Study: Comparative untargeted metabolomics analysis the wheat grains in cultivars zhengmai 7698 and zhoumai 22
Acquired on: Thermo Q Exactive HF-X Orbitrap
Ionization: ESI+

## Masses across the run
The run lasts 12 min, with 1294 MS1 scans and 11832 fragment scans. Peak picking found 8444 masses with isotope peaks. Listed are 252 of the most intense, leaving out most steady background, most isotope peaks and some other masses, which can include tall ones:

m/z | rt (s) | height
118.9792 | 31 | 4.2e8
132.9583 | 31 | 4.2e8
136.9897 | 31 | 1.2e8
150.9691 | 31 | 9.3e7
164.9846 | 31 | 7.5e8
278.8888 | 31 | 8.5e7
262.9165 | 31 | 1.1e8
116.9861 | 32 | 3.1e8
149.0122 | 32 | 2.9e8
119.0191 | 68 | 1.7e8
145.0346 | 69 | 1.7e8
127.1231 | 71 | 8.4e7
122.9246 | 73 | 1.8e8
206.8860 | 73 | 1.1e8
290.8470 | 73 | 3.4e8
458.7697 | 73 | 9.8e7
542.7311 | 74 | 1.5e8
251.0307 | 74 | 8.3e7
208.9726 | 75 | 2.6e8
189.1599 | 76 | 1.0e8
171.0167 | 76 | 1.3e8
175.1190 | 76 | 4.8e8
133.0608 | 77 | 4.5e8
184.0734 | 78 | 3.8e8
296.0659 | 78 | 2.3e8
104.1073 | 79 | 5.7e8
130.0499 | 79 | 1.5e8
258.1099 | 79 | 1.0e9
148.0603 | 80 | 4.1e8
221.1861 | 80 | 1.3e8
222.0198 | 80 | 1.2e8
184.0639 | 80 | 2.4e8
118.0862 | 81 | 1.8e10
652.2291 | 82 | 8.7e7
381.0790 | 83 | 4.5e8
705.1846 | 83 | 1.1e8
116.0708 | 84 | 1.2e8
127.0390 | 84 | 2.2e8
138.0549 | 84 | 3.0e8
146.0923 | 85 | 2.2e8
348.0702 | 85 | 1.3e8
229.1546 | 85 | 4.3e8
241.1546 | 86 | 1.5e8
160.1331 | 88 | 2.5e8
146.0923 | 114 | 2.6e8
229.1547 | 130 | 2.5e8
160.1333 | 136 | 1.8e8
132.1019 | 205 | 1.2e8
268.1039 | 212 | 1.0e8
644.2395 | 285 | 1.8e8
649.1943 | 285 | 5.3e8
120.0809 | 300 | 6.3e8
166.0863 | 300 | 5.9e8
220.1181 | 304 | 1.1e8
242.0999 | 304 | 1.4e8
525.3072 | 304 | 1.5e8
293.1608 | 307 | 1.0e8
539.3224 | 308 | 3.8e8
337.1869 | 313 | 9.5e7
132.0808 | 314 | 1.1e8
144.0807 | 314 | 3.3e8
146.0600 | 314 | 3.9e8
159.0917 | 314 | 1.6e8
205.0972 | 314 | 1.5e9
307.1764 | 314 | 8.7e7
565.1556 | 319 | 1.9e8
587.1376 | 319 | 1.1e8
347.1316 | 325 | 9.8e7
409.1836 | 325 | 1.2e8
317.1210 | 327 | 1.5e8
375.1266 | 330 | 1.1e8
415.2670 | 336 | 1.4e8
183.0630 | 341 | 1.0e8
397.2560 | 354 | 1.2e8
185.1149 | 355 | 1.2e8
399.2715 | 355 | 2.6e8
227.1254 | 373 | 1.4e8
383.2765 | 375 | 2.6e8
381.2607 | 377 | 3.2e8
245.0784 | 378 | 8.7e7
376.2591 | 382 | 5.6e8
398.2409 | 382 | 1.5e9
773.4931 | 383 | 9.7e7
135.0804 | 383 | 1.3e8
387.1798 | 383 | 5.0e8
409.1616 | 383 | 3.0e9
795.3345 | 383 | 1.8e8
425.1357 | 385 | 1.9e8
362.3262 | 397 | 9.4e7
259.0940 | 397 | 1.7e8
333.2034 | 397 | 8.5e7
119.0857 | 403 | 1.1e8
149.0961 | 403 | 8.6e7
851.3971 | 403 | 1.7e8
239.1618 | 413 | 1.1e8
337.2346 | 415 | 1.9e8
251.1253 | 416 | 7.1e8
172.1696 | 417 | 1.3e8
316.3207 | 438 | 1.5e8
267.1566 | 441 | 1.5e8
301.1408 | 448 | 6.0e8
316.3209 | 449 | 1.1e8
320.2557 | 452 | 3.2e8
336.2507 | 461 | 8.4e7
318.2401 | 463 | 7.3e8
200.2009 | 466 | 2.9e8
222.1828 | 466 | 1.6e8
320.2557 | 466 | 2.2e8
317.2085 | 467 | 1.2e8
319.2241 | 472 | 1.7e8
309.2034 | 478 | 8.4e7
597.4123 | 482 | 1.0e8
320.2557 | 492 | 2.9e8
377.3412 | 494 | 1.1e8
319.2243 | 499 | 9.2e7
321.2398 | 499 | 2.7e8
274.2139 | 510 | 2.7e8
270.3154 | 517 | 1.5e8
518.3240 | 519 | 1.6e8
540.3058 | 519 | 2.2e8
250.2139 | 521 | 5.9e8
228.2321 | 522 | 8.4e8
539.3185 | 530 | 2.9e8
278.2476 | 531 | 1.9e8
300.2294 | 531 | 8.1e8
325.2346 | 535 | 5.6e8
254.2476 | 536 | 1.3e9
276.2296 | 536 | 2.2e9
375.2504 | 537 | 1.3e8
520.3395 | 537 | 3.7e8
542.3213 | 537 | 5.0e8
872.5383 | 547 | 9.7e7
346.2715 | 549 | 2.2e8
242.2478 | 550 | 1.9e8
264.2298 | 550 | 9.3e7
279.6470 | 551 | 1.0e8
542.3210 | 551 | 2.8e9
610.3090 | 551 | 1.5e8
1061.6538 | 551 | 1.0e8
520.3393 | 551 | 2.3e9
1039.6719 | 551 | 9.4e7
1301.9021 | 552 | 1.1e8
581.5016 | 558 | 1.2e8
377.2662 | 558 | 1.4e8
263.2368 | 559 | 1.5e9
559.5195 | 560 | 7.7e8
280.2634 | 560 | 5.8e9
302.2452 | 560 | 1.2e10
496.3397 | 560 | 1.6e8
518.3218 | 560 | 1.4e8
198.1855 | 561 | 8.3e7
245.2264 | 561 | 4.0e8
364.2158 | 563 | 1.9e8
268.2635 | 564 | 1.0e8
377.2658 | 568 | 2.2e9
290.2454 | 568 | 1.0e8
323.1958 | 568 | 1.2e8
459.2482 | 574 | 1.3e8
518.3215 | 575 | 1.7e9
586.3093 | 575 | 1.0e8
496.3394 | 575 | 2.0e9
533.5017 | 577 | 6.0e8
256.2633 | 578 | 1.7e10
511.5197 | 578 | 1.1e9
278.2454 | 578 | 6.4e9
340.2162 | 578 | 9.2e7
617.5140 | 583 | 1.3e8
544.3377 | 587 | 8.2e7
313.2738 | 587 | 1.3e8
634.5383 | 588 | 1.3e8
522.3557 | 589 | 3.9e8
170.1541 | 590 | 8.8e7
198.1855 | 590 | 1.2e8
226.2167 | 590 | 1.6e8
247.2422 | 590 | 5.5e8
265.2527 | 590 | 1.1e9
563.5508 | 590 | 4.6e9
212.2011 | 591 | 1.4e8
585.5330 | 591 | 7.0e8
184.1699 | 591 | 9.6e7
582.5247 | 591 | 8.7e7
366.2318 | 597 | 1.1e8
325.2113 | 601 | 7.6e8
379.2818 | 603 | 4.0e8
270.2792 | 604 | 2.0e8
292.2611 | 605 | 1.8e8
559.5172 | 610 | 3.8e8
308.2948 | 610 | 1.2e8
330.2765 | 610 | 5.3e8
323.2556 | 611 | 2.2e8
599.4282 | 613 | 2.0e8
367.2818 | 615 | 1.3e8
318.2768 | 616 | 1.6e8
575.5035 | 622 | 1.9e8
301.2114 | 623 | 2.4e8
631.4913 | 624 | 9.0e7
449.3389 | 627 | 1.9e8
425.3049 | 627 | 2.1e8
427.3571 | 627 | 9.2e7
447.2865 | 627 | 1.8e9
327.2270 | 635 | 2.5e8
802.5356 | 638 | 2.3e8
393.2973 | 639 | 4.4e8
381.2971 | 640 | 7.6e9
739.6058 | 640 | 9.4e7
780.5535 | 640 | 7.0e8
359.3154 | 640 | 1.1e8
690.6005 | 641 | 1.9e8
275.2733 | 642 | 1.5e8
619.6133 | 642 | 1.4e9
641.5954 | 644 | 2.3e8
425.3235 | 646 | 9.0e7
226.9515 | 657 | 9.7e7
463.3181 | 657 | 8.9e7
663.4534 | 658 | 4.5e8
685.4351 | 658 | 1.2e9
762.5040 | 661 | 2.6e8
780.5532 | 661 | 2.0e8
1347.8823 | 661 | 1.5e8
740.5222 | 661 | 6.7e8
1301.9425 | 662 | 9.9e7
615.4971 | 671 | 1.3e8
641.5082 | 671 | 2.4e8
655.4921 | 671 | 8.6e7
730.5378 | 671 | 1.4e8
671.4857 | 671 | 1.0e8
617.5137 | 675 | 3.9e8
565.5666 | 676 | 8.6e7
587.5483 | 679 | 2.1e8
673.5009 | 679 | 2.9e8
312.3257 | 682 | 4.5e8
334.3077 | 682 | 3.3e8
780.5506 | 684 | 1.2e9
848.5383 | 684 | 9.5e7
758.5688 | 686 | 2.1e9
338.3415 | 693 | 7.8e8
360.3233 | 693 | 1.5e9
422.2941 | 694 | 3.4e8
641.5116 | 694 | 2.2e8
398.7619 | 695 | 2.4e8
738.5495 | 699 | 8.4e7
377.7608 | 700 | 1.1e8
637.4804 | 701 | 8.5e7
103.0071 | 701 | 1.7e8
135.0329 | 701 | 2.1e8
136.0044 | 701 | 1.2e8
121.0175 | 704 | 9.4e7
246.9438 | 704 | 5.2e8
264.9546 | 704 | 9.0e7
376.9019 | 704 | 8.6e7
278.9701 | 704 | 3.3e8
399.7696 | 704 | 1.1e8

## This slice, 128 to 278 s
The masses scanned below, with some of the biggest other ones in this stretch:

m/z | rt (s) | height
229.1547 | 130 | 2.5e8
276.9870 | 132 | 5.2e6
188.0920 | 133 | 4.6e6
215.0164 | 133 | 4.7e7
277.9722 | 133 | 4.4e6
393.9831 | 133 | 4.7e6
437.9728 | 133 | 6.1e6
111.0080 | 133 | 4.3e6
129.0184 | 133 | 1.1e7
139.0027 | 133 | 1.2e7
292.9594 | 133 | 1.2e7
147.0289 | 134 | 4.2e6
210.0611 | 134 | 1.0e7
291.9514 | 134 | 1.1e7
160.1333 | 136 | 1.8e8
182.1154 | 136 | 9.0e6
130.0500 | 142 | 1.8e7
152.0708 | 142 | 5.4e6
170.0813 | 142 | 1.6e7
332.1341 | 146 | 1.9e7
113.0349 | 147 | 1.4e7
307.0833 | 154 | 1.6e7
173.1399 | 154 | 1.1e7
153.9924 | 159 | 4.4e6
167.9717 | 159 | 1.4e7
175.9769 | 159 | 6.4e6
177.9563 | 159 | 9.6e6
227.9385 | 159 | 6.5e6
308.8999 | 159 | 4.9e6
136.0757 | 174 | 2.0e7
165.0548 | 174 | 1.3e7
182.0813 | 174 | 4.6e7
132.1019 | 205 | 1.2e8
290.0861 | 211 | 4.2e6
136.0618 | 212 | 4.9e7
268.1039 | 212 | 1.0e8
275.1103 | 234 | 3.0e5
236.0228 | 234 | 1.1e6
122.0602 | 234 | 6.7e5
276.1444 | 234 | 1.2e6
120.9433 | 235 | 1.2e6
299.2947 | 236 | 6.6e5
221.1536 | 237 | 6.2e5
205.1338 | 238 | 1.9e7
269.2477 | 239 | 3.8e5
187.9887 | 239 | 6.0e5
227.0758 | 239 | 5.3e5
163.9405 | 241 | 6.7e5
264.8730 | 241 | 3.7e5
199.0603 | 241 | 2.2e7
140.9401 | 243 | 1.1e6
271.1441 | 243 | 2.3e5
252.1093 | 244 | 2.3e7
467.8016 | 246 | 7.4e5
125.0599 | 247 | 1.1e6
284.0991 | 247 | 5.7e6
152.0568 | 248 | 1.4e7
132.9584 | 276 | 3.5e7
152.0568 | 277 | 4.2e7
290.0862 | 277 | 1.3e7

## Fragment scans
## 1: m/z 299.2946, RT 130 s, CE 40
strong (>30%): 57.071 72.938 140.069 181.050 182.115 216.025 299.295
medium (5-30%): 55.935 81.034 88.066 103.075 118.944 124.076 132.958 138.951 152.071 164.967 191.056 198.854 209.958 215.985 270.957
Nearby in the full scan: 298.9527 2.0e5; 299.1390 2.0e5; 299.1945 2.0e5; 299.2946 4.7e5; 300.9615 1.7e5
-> Tentative composition C19H39O2+. A better scan would help confirm this. Some main peaks are unassigned, so the spectrum may be mixed. The spectrum may be mixed.

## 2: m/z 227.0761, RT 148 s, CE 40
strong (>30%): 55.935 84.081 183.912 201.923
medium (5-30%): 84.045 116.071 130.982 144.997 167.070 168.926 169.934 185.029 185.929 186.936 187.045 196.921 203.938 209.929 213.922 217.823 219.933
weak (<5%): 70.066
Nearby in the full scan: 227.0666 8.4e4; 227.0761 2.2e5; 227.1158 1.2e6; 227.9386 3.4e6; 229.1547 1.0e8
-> By mass alone: 116.071 C5H10NO2+, 84.045 C4H6NO+. The spectrum may be mixed.

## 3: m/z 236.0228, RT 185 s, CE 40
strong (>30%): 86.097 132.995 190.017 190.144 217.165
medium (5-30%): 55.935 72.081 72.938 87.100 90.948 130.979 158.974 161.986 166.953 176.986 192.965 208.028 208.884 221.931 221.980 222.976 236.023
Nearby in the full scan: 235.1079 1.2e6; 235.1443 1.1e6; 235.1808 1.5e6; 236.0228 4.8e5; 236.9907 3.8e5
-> Reads as inorganic or metal-containing ion. Confidence 0.80. The spectrum may be mixed.

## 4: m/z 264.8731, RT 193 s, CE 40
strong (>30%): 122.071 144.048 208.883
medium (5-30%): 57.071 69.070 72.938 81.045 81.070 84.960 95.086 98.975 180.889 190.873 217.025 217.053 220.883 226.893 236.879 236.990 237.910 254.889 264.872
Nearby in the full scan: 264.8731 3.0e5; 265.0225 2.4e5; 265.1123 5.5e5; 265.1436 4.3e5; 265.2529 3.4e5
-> By mass alone: 57.071 C4H9+. The spectrum may be mixed.

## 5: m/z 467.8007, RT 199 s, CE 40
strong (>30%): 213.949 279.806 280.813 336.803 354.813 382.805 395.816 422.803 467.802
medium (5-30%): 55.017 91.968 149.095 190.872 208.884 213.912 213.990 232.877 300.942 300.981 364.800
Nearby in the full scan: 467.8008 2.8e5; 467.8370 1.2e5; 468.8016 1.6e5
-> Reads as inorganic or metal-containing ion. Confidence 0.65.

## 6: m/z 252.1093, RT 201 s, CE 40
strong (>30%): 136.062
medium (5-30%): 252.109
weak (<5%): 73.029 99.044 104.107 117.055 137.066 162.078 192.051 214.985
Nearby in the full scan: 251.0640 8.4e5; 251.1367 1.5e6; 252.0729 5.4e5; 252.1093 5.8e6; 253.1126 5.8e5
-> Tentatively Deoxyadenosine, Nc1ncnc2c1ncn2C1CC(O)C(CO)O1 (C10H13N5O3, [M+H]+). Confidence 0.56.
Ranked candidates for C10H13N5O3 [M+H]+:
- Deoxyadenosine, Nc1ncnc2c1ncn2C1CC(O)C(CO)O1, p=0.56
- 5'-deoxyadenosine, CC1OC(n2cnc3c(N)ncnc32)C(O)C1O, p=0.05
- none of these, p=0.39

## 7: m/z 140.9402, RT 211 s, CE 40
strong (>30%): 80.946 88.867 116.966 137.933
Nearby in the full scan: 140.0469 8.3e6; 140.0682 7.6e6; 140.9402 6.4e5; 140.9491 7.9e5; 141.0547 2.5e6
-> Reads as inorganic or metal-containing ion. Confidence 0.65. The spectrum may be mixed.

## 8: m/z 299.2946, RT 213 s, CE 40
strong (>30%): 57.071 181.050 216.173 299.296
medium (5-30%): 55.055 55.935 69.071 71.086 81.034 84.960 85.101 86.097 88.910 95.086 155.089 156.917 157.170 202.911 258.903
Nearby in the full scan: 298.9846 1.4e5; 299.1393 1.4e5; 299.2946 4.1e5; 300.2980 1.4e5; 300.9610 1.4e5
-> By mass alone: 95.086 C7H11+, 81.034 C5H5O+, 71.086 C5H11+, 57.071 C4H9+, 55.055 C4H7+.

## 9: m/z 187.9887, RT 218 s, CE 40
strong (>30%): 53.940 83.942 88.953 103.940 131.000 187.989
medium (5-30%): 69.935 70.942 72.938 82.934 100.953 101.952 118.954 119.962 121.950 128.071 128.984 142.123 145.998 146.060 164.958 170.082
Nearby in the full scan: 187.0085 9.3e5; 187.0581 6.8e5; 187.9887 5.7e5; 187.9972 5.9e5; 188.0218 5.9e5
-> Reads as inorganic or metal-containing ion. Confidence 0.65. The spectrum may be mixed.

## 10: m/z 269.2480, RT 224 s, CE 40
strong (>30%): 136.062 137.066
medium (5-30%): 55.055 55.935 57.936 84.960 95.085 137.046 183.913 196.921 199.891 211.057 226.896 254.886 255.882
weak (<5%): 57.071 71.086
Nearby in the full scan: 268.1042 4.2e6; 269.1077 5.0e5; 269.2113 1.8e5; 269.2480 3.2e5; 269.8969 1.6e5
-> By mass alone: 95.085 C7H11+, 55.055 C4H7+. The spectrum may be mixed.

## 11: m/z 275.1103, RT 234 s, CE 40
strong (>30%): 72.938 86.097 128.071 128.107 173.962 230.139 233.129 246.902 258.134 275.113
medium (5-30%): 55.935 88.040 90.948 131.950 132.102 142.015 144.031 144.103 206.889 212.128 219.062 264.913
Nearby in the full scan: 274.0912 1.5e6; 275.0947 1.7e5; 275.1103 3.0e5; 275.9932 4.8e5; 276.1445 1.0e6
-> By mass alone: 144.103 C7H14NO2+, 132.102 C6H14NO2+, 88.040 C3H6NO2+, 86.097 C5H12N+. Commonly read as 86.097 (leucine or isoleucine immonium), though other structures fit. The spectrum may be mixed.

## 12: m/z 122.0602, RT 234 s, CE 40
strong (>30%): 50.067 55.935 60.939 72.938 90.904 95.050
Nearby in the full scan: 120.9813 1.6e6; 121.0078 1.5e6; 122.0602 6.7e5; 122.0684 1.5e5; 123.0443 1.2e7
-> Mass differences fit HCN to 95.050. Tentative composition C7H8NO+. The call may need more than this one scan. Some main peaks are unassigned, so the spectrum may be mixed. The spectrum may be mixed.

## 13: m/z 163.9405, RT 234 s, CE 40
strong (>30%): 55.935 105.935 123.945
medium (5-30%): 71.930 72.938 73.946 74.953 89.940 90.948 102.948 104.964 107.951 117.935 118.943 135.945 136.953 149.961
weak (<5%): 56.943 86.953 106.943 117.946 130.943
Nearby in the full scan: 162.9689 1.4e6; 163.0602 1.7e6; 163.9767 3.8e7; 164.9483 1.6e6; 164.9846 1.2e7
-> Reads as inorganic or metal-containing ion. Confidence 0.80. The spectrum may be mixed.

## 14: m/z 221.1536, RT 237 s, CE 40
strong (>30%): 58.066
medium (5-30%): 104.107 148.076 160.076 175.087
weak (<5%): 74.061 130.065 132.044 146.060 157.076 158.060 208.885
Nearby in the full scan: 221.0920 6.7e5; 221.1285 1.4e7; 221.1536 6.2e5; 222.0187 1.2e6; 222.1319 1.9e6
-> By mass alone: 58.066 C3H8N+. The spectrum may be mixed.

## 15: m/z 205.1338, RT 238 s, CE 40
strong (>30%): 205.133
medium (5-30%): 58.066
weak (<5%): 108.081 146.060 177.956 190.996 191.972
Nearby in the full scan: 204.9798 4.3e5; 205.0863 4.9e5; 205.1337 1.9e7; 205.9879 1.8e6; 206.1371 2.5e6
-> Ion C12H17N2O+, likely [M+H]+ of C12H16N2O; structure open. Confidence 0.93.
Ranked candidates for C12H16N2O [M+H]+:
- N-Methylcytisine, CN1CC2CC(C1)c1cccc(=O)n1C2, p=0.49
- none of these, p=0.51

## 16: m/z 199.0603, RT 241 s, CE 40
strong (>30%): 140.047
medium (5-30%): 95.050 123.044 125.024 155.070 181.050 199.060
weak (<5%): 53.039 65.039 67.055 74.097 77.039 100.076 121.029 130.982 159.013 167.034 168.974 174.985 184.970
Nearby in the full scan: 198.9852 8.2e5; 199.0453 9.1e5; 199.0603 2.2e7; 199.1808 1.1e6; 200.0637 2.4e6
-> C9H10O5, seen as [M+H]+. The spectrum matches Syringic acid, COc1cc(C(=O)O)cc(OC)c1O (MSI level 2).

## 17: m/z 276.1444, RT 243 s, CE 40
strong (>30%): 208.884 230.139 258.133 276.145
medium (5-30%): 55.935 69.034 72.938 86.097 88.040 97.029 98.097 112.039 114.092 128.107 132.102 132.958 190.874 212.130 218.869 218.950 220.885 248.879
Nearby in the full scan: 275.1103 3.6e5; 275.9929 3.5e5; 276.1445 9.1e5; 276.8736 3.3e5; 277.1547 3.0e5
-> Ion formula C12H22NO6+; adduct and structure open. Confidence 0.97. Class: Carboxylic acids and derivatives.

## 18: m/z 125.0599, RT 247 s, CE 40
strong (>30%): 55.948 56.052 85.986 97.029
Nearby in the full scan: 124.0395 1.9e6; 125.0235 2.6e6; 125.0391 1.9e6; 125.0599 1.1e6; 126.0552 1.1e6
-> Mass differences fit C2H4 to 97.029. Ion C7H9O2+, likely [M+H]+ of C7H8O2; structure open. Confidence 0.75. The spectrum may be mixed.

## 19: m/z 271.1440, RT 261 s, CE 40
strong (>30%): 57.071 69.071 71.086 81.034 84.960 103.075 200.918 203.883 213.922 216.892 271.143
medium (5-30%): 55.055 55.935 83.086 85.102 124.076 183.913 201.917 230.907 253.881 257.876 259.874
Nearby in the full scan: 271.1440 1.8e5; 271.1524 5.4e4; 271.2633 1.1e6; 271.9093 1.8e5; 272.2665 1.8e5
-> Tentative composition C16H19N2O2+. The call may need more than this one scan. Confidence 0.74. The spectrum may be mixed.

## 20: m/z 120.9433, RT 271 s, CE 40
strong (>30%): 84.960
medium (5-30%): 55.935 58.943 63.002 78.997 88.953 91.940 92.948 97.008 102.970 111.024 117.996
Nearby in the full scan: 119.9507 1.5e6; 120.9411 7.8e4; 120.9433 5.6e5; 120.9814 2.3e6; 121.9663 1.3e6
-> Reads as inorganic or metal-containing ion. Confidence 0.80. The spectrum may be mixed.

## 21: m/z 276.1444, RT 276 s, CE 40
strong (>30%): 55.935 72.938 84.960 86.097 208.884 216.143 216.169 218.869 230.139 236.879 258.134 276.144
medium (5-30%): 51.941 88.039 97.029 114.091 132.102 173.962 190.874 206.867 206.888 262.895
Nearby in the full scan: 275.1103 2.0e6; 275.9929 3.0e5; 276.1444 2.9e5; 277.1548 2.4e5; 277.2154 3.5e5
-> Mass differences fit H2O to 258.134, CH2O2 to 230.139, C6H10O5 to 114.091. Tentative composition C12H22NO6+. The spectrum may be mixed.

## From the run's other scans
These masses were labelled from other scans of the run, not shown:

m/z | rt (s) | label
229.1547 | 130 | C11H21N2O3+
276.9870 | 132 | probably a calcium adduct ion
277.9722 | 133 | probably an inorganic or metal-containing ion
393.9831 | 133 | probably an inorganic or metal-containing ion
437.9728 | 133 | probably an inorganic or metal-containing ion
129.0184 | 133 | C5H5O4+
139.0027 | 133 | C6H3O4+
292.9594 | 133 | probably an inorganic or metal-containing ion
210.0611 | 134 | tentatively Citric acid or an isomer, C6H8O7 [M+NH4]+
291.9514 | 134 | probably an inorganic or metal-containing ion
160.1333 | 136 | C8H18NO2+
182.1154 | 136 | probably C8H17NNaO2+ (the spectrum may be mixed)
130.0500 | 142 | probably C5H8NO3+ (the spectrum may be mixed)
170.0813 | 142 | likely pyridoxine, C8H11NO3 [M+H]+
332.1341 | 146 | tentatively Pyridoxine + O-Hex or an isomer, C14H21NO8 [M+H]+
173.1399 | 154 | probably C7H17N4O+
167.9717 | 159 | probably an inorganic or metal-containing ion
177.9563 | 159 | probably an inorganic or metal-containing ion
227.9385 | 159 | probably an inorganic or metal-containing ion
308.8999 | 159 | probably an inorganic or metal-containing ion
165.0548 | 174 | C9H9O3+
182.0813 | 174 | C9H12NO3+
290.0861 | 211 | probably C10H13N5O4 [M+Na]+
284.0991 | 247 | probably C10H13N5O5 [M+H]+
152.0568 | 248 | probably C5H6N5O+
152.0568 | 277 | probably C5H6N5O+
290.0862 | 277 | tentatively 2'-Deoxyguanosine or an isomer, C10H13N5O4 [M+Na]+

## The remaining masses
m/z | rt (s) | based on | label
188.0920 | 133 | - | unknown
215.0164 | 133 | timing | probably [M+Na]+ of the molecule that gives 210.0611 (tentatively Citric acid or an isomer)
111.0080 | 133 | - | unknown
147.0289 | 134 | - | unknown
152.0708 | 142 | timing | probably [M+H-H2O]+ of the molecule that gives 170.0813 (likely pyridoxine)
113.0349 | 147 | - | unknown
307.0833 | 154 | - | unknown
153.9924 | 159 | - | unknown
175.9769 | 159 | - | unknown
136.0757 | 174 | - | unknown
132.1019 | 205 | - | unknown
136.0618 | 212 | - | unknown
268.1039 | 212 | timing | probably [M+H]+ of the molecule that gives 290.0861 (C10H13N5O4)
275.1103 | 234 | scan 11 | unknown
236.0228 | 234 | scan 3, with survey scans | probably an isotope peak of 234.0273
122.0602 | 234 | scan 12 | tentatively C7H8NO+ (the spectrum may be mixed)
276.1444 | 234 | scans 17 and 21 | C12H22NO6+
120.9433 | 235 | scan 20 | probably an inorganic or metal-containing ion
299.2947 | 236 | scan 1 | tentatively C19H39O2+ (the spectrum may be mixed)
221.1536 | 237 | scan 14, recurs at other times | unknown (perhaps background, or a peak's tail)
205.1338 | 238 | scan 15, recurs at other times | probably C12H16N2O [M+H]+ (perhaps background, or a peak's tail)
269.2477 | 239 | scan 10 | unknown
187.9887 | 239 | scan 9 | probably an inorganic or metal-containing ion
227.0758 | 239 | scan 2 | unknown
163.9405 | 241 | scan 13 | probably an inorganic or metal-containing ion
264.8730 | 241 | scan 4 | unknown
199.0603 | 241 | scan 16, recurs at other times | putatively Syringic acid, C9H10O5 [M+H]+ (perhaps background, or a peak's tail)
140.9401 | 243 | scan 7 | probably an inorganic or metal-containing ion
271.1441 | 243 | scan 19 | tentatively C16H19N2O2+ (the spectrum may be mixed)
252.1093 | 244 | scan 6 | tentatively Deoxyadenosine, C10H13N5O3 [M+H]+
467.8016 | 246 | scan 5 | probably an inorganic or metal-containing ion
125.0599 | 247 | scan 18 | probably C7H8O2 [M+H]+ (the spectrum may be mixed)
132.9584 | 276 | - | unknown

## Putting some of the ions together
- At 134 s, 2 masses probably come from one molecule, tentatively Citric acid or an isomer (C6H8O7): 210.0611 [M+NH4]+ and 215.0164 [M+Na]+.
- At 142 s, 2 masses probably come from one molecule, likely pyridoxine (C8H11NO3): 170.0813 [M+H]+ and 152.0708 [M+H-H2O]+.
- At 211 s, 2 masses probably come from one molecule, C10H13N5O4: 290.0861 [M+Na]+ and 268.1039 [M+H]+.